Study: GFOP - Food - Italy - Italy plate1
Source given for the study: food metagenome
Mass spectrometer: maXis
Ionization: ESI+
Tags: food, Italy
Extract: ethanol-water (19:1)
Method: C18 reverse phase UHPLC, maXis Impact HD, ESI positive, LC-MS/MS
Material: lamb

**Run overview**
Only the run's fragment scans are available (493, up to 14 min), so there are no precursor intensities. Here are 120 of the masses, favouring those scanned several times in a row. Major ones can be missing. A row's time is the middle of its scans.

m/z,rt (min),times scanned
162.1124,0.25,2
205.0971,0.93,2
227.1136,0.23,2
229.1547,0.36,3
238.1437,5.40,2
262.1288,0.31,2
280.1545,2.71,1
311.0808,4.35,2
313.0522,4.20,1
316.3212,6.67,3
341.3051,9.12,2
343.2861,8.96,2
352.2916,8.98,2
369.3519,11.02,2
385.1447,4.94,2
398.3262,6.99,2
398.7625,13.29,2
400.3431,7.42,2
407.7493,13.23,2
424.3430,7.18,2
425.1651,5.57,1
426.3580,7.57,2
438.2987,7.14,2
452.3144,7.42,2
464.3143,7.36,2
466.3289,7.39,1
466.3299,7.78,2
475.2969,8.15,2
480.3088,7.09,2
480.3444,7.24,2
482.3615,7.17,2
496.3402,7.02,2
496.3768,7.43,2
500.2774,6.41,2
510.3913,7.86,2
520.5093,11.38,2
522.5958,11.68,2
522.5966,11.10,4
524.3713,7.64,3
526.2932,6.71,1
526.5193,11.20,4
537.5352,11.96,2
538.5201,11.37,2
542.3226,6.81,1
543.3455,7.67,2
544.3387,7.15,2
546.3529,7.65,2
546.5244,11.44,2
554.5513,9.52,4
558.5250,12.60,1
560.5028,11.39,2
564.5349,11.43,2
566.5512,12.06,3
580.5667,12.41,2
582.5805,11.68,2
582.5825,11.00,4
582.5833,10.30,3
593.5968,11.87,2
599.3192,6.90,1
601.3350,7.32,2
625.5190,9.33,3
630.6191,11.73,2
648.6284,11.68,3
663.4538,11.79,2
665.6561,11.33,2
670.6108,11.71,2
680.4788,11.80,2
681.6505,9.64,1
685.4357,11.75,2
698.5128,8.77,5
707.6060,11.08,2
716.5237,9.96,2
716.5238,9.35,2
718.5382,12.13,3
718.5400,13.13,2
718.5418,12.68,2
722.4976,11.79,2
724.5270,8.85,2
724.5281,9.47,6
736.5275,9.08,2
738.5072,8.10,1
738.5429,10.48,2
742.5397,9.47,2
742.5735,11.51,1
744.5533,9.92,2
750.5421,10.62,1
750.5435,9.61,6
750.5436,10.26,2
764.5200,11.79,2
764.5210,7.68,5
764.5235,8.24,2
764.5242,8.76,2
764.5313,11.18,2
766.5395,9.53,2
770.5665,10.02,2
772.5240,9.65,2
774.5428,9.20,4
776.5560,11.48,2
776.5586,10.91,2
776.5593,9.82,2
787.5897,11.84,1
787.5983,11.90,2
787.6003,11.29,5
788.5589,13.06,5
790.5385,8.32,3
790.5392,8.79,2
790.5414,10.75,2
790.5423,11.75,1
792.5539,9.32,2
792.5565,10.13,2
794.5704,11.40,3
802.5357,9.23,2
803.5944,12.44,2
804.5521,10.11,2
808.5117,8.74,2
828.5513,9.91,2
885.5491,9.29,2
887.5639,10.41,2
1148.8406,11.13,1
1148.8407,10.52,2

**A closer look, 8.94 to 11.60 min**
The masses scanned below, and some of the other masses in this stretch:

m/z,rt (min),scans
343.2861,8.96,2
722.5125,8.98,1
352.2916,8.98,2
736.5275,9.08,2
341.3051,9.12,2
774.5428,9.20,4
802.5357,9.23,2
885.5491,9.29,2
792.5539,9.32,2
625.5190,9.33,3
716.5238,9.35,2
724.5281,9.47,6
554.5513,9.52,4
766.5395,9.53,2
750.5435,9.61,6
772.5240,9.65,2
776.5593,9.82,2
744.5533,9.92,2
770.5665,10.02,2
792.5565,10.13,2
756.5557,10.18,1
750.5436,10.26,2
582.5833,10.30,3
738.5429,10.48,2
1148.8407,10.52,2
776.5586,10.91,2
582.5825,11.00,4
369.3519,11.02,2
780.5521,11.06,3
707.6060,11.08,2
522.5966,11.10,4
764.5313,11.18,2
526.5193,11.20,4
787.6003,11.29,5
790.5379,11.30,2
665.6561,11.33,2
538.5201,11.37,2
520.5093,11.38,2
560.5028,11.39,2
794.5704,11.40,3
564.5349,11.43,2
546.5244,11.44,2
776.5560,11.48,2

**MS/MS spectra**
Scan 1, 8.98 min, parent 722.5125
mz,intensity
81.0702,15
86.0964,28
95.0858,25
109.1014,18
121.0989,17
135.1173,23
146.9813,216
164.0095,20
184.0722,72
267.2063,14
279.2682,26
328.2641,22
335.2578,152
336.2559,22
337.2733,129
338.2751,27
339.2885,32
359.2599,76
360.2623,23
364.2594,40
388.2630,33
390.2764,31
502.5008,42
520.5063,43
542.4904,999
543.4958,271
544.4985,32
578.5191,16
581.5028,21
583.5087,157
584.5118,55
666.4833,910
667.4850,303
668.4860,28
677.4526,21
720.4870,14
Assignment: Best ion formula, uncertain: C41H73NO7P+. The call may need more than this one scan.

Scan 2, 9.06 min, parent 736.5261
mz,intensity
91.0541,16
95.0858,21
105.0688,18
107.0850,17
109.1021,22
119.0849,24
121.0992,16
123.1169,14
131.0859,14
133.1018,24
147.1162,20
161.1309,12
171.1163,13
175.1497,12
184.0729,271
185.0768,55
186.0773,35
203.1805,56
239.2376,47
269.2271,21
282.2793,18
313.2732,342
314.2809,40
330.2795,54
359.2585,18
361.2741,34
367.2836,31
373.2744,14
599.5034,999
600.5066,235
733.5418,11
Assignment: C42H75NO7P+; most likely C42H76NO8P as [M+H-H2O]+. No structure assigned. (p = 0.86).
Assigned peaks: 239.2376 = C16H31O+; 313.2732 = C19H37O3+; 330.2795 = C22H36NO+; 599.5034 = C39H67O4+ (C3H8NO3P lost)
Chance of each structure for C42H76NO8P [M+H-H2O]+: CCCCCC=CCC=CCC=CCC=CCCCC(=O)OC(COC(=O)CCCCCCCCCCCCCCC)COP(=O)(O)OCCNC 17%; CCCCCC=CCC=CCC=CCC=CCCCC(=O)OCC(COP(=O)(O)OCCNC)OC(=O)CCCCCCCCCCCCCCC 9%; not listed 74%

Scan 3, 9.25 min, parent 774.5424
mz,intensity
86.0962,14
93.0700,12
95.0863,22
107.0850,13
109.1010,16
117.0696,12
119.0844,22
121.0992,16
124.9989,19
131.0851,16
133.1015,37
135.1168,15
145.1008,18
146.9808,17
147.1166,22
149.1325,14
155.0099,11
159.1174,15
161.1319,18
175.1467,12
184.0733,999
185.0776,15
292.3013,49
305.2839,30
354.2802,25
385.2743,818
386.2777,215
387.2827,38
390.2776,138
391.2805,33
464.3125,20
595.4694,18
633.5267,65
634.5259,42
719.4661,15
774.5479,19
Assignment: Ion formula C45H77NO7P+; adduct and structure open. (p = 1.00). Class: Glycerophospholipids.
Assigned peaks: 292.3013 = C20H38N+; 385.2743 = C25H37O3+; 633.5267 = C43H69O3+ (C2H8NO4P lost); 774.5479 = C45H77NO7P+ (precursor)

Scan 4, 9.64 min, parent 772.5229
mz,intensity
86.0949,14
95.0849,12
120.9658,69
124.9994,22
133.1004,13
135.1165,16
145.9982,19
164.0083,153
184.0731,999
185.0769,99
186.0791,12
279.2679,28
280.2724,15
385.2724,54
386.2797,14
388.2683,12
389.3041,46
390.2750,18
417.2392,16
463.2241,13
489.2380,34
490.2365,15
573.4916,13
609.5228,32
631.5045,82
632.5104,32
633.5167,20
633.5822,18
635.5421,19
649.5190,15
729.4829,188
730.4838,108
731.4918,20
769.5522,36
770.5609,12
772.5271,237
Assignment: Best ion formula, uncertain: C43H76NNaO7P+. (p = 0.74). Class: Glycerophospholipids. A better scan would help confirm this.
Assigned peaks: 164.0083 = C2H8NNaO4P+; 729.4829 = C41H71NaO7P+ (C2H5N lost); 772.5271 = C43H76NNaO7P+ (precursor)

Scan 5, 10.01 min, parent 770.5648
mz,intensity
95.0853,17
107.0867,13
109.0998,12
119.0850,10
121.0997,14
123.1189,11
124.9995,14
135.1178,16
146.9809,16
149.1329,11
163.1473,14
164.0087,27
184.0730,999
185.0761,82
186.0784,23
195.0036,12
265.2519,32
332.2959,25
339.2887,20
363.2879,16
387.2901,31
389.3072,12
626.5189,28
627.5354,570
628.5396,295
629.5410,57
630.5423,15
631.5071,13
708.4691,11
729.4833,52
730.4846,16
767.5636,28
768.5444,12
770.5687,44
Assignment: Best ion formula, uncertain: C43H81NO8P+. (p = 0.88).
Assigned peaks: 627.5354 = C41H71O4+; 628.5396 = C41H72O4+•; 770.5687 = C43H81NO8P+ (precursor)

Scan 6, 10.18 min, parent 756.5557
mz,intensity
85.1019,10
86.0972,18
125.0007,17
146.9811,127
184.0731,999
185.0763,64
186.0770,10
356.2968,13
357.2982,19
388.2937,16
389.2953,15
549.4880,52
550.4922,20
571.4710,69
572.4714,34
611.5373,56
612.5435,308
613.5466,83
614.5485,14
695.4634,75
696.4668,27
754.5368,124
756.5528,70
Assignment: C42H79NO8P+; most likely C42H78NO8P as [M+H]+. No structure assigned. (p = 0.83).
Assigned peaks: 549.4880 = C35H65O4+; 571.4710 = C37H63O4+; 611.5373 = C41H71O3+; 756.5528 = C42H79NO8P+ (precursor)

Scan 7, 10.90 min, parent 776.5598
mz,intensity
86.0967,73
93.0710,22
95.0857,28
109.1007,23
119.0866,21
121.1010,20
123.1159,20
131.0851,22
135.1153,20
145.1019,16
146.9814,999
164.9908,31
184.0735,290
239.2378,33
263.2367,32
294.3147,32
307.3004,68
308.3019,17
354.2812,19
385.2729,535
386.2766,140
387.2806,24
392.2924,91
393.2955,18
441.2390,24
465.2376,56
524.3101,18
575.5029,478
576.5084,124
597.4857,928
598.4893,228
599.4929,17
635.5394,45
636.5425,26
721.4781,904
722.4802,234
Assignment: Best ion formula, uncertain: C45H79NO7P+.

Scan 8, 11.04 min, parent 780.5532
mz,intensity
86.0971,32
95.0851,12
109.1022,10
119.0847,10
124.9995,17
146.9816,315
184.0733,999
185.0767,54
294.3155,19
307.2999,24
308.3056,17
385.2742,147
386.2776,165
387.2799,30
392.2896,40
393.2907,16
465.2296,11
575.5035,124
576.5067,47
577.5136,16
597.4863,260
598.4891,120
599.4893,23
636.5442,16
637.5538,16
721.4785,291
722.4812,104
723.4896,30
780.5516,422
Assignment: Best ion formula, uncertain: C42H80NNaO8P+. (p = 0.62).
Assigned peaks: 146.9816 = C2H5NaO4P+; 385.2742 = C25H37O3+; 386.2776 = C19H42NNaO3P+; 721.4785 = C39H71NaO8P+ (C3H9N lost); 780.5516 = C42H80NNaO8P+ (precursor)

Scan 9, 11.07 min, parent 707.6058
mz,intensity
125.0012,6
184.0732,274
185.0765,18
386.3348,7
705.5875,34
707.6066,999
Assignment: Formula candidates: C39H84N2O6P+ 0.09.

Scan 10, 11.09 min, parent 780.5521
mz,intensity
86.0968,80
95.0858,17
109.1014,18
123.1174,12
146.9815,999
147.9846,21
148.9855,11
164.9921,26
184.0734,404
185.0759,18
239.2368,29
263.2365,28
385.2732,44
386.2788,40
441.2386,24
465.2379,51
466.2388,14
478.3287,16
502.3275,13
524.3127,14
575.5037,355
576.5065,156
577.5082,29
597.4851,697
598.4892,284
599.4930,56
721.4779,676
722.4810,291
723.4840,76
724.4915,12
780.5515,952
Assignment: C42H80NNaO8P+; most likely C42H80NO8P as [M+Na]+. No structure assigned. (p = 0.74). Class: Glycerophospholipids.
Assigned peaks: 86.0968 = C5H12N+; 146.9815 = C2H5NaO4P+; 386.2788 = C19H42NNaO3P+; 465.2379 = C23H39NaO6P+; 721.4779 = C39H71NaO8P+ (C3H9N lost); 780.5515 = C42H80NNaO8P+ (precursor)

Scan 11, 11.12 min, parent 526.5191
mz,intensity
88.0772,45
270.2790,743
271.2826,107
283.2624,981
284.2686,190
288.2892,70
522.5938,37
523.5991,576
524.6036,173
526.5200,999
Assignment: Best ion formula, uncertain: C33H68NO3+. The call may need more than this one scan. (p = 0.62).
Assigned peaks: 270.2790 = C17H36NO+; 283.2624 = C18H35O2+; 288.2892 = C17H38NO2+; 526.5200 = C33H68NO3+ (precursor)

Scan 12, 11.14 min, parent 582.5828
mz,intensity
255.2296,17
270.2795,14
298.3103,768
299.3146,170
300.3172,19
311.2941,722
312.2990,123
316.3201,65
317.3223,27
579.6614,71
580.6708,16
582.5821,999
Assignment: Ion formula C37H76NO3+; adduct and structure open. A better scan would help confirm this. (p = 0.93).
Assigned peaks: 298.3103 = C19H40NO+; 311.2941 = C20H39O2+; 316.3201 = C19H42NO2+; 582.5821 = C37H76NO3+ (precursor)

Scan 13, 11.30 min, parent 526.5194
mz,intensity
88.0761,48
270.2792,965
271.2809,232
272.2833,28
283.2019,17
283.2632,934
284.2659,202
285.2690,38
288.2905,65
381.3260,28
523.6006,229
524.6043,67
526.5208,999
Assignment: Best ion formula, uncertain: C33H68NO3+. The call may need more than this one scan. (p = 0.80).
Assigned peaks: 88.0761 = C4H10NO+; 270.2792 = C17H36NO+; 283.2632 = C18H35O2+; 288.2905 = C17H38NO2+; 526.5208 = C33H68NO3+ (precursor)

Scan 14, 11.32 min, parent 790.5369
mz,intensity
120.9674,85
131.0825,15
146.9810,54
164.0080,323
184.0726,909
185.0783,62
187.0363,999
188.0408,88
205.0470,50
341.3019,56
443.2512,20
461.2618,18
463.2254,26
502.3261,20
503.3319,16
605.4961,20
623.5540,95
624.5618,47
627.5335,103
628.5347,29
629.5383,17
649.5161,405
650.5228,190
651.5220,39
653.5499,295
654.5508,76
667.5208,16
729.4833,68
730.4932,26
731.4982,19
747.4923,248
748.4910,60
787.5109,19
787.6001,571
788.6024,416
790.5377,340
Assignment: Best ion formula, uncertain: C45H77NO8P+. (p = 0.76).
Assigned peaks: 187.0363 = C4H12O6P+; 205.0470 = C4H14O7P+; 627.5335 = C41H71O4+ (C4H6NO4P lost); 653.5499 = C43H73O4+ (C2H4NO4P lost); 729.4833 = C43H70O7P+ (C2H7NO lost); 747.4923 = C43H72O8P+ (C2H5N lost); 748.4910 = C42H71NO8P+ (C3H6 lost); 790.5377 = C45H77NO8P+ (precursor)

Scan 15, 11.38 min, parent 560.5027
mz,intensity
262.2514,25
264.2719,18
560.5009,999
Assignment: Likely the lipid Cer 34:1;O2 (C34H67NO3, [M+Na]+). This ion alone may not settle the call. (p = 0.73).
Assigned peaks: 262.2514 = C16H33NNa+; 560.5009 = C34H67NNaO3+ (precursor)

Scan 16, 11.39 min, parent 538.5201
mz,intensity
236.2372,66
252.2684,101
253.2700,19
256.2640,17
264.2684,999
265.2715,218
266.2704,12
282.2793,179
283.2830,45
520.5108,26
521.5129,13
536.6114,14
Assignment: Comes out with scan 15, and the two masses fit one molecule, C34H67NO3, as [M+Na]+ there and [M+H]+ here. Lipid: Cer 18:1;O2/16:0 (C34H67NO3, [M+H]+).
Assigned peaks: 236.2372 = C16H30N+; 252.2684 = C17H34N+; 264.2684 = C18H34N+; 282.2793 = C18H36NO+

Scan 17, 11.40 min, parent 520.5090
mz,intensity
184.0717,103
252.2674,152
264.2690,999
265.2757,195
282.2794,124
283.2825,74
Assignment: Level 3: Cer 18:1;O2/16:0 | C34H67NO3 | [M+H-H2O]+.
Assigned peaks: 252.2674 = C17H34N+; 264.2690 = C18H34N+; 282.2794 = C18H36NO+

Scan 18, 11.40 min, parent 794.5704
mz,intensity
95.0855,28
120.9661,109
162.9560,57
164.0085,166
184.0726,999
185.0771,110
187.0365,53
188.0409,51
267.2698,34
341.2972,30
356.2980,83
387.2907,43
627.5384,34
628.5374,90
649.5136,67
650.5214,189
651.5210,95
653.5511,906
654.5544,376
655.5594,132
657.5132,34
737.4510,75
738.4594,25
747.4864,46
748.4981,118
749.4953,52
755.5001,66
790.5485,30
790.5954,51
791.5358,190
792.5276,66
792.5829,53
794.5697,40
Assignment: Ion formula C45H81NO8P+; adduct and structure open. A better scan would help confirm this. (p = 0.98).
Assigned peaks: 187.0365 = C4H12O6P+; 387.2907 = C25H39O3+; 653.5511 = C43H73O4+ (C2H8NO4P lost); 794.5697 = C45H81NO8P+ (precursor)

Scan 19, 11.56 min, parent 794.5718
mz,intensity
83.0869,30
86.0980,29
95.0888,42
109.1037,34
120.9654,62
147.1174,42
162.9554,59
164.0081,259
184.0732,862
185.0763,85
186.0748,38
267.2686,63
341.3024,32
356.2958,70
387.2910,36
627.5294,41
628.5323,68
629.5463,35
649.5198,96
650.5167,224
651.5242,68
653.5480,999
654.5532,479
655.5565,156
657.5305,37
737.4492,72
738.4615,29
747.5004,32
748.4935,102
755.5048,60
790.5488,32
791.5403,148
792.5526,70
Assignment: Ion formula C45H81NO8P+; adduct and structure open.

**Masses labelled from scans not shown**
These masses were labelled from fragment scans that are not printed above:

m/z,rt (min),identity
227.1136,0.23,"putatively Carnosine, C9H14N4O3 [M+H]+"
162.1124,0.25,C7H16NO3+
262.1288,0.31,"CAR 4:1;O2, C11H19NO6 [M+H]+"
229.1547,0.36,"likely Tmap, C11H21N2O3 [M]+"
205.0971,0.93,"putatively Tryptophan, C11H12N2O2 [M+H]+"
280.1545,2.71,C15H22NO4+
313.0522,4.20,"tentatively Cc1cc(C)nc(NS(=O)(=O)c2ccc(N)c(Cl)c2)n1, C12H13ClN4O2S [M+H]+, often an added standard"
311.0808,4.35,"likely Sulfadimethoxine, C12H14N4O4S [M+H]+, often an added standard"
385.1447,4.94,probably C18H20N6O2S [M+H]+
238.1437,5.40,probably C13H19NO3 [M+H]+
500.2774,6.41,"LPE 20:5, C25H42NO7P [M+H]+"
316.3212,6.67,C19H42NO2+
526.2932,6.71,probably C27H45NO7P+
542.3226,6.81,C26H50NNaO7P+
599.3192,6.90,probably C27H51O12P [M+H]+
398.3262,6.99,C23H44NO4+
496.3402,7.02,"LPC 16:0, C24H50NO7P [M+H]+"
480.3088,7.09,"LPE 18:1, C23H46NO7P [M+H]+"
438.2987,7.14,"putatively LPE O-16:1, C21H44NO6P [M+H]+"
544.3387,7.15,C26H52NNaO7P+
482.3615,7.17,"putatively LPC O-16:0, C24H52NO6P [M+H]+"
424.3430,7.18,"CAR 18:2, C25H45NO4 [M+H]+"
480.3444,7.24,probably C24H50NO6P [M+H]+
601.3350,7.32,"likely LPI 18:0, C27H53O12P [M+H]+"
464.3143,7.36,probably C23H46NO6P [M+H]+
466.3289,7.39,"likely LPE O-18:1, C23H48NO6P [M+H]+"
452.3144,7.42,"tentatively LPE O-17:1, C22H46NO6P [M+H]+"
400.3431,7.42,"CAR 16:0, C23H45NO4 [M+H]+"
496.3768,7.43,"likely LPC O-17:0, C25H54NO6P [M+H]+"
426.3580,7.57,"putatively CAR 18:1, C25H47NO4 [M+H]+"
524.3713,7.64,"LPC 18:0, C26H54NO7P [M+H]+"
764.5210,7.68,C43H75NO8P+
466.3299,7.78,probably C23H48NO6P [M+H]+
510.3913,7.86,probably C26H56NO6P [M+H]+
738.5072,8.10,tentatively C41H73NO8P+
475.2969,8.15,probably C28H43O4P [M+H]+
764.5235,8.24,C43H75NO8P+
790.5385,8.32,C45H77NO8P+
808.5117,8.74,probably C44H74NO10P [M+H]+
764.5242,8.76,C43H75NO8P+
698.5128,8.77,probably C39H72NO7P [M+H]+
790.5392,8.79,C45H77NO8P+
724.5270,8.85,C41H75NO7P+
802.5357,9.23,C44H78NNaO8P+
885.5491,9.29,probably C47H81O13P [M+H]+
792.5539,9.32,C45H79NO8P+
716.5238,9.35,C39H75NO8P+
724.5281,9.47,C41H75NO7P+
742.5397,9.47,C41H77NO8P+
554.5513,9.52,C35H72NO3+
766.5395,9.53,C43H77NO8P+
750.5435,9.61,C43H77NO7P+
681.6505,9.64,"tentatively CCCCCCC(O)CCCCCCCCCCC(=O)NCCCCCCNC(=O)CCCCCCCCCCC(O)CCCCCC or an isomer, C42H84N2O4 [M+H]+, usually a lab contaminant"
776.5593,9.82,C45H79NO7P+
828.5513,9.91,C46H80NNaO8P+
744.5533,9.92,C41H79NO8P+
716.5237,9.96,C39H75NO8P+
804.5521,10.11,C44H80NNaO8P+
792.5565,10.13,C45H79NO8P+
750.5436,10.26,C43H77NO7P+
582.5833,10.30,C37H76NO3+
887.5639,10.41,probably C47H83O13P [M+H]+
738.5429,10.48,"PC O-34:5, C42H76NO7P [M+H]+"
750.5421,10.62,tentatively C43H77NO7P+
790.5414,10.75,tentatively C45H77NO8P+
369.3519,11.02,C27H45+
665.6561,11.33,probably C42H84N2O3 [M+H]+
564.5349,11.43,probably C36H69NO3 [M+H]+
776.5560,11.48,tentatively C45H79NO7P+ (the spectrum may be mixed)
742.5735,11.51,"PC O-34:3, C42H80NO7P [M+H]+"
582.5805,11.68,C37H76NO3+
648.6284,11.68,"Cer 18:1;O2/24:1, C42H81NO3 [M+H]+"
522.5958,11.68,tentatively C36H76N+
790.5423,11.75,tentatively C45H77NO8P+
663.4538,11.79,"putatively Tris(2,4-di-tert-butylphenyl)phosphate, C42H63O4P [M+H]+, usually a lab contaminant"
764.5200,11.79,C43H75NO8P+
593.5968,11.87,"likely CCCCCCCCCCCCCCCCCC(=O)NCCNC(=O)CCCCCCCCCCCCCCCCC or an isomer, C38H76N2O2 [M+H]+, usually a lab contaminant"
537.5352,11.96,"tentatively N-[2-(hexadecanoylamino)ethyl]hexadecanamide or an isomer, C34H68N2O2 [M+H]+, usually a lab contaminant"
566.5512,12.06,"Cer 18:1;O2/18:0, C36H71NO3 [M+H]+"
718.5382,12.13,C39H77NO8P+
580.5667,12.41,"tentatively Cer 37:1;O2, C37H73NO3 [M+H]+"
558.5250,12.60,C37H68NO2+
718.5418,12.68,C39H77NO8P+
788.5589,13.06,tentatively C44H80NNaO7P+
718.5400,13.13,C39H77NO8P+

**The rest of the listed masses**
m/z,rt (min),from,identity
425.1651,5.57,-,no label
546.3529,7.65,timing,probably [M+Na]+ of the molecule that gives 524.3713 (LPC 18:0)
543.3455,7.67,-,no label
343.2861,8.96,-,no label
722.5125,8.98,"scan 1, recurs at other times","tentatively C41H73NO7P+ (perhaps background, or a peak's tail)"
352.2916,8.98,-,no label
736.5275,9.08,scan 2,probably C42H76NO8P [M+H-H2O]+
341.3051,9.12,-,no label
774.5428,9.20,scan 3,C45H77NO7P+
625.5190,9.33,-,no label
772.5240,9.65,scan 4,tentatively C43H76NNaO7P+
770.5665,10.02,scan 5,tentatively C43H81NO8P+
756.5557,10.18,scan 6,probably C42H78NO8P [M+H]+
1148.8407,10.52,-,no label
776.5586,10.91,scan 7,tentatively C45H79NO7P+
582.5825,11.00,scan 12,probably C37H76NO3+
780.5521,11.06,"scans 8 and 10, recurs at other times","probably C42H80NO8P [M+Na]+ (perhaps background, or a peak's tail)"
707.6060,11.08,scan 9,no label
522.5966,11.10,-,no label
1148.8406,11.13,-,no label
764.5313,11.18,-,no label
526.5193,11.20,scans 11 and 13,tentatively C33H68NO3+
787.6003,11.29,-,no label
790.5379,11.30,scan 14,tentatively C45H77NO8P+
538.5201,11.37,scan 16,"Cer 18:1;O2/16:0, C34H67NO3 [M+H]+"
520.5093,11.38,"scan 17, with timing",probably [M+H-H2O]+ of the molecule that gives 538.5201 (Cer 18:1;O2/16:0)
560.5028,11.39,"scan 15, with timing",probably [M+Na]+ of the molecule that gives 538.5201 (Cer 18:1;O2/16:0)
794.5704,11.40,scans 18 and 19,probably C45H81NO8P+
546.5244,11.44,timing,probably [M+H-H2O]+ of the molecule that gives 564.5349 (C36H69NO3)
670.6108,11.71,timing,probably [M+Na]+ of the molecule that gives 648.6284 (Cer 18:1;O2/24:1)
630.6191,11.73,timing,probably [M+H-H2O]+ of the molecule that gives 648.6284 (Cer 18:1;O2/24:1)
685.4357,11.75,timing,"probably [M+Na]+ of the molecule that gives 663.4538 (putatively Tris(2,4-di-tert-butylphenyl)phosphate), usually a lab contaminant"
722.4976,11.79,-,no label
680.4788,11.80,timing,"probably [M+NH4]+ of the molecule that gives 663.4538 (putatively Tris(2,4-di-tert-butylphenyl)phosphate), usually a lab contaminant"
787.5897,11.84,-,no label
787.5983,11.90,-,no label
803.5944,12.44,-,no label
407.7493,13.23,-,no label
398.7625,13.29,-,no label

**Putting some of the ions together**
- At 7.64 min, 2 masses probably come from one molecule, LPC 18:0 (C26H54NO7P): 524.3713 [M+H]+ and 546.3529 [M+Na]+.
- At 11.37 min, 3 masses probably come from one molecule, Cer 18:1;O2/16:0 (C34H67NO3): 538.5201 [M+H]+, 560.5028 [M+Na]+ and 520.5093 [M+H-H2O]+.
- At 11.43 min, 2 masses probably come from one molecule, C36H69NO3: 564.5349 [M+H]+ and 546.5244 [M+H-H2O]+.
- At 11.68 min, 3 masses probably come from one molecule, Cer 18:1;O2/24:1 (C42H81NO3): 648.6284 [M+H]+, 670.6108 [M+Na]+ and 630.6191 [M+H-H2O]+.
- At 11.79 min, 3 masses probably come from one molecule, putatively Tris(2,4-di-tert-butylphenyl)phosphate (C42H63O4P), usually a lab contaminant: 663.4538 [M+H]+, 685.4357 [M+Na]+ and 680.4788 [M+NH4]+.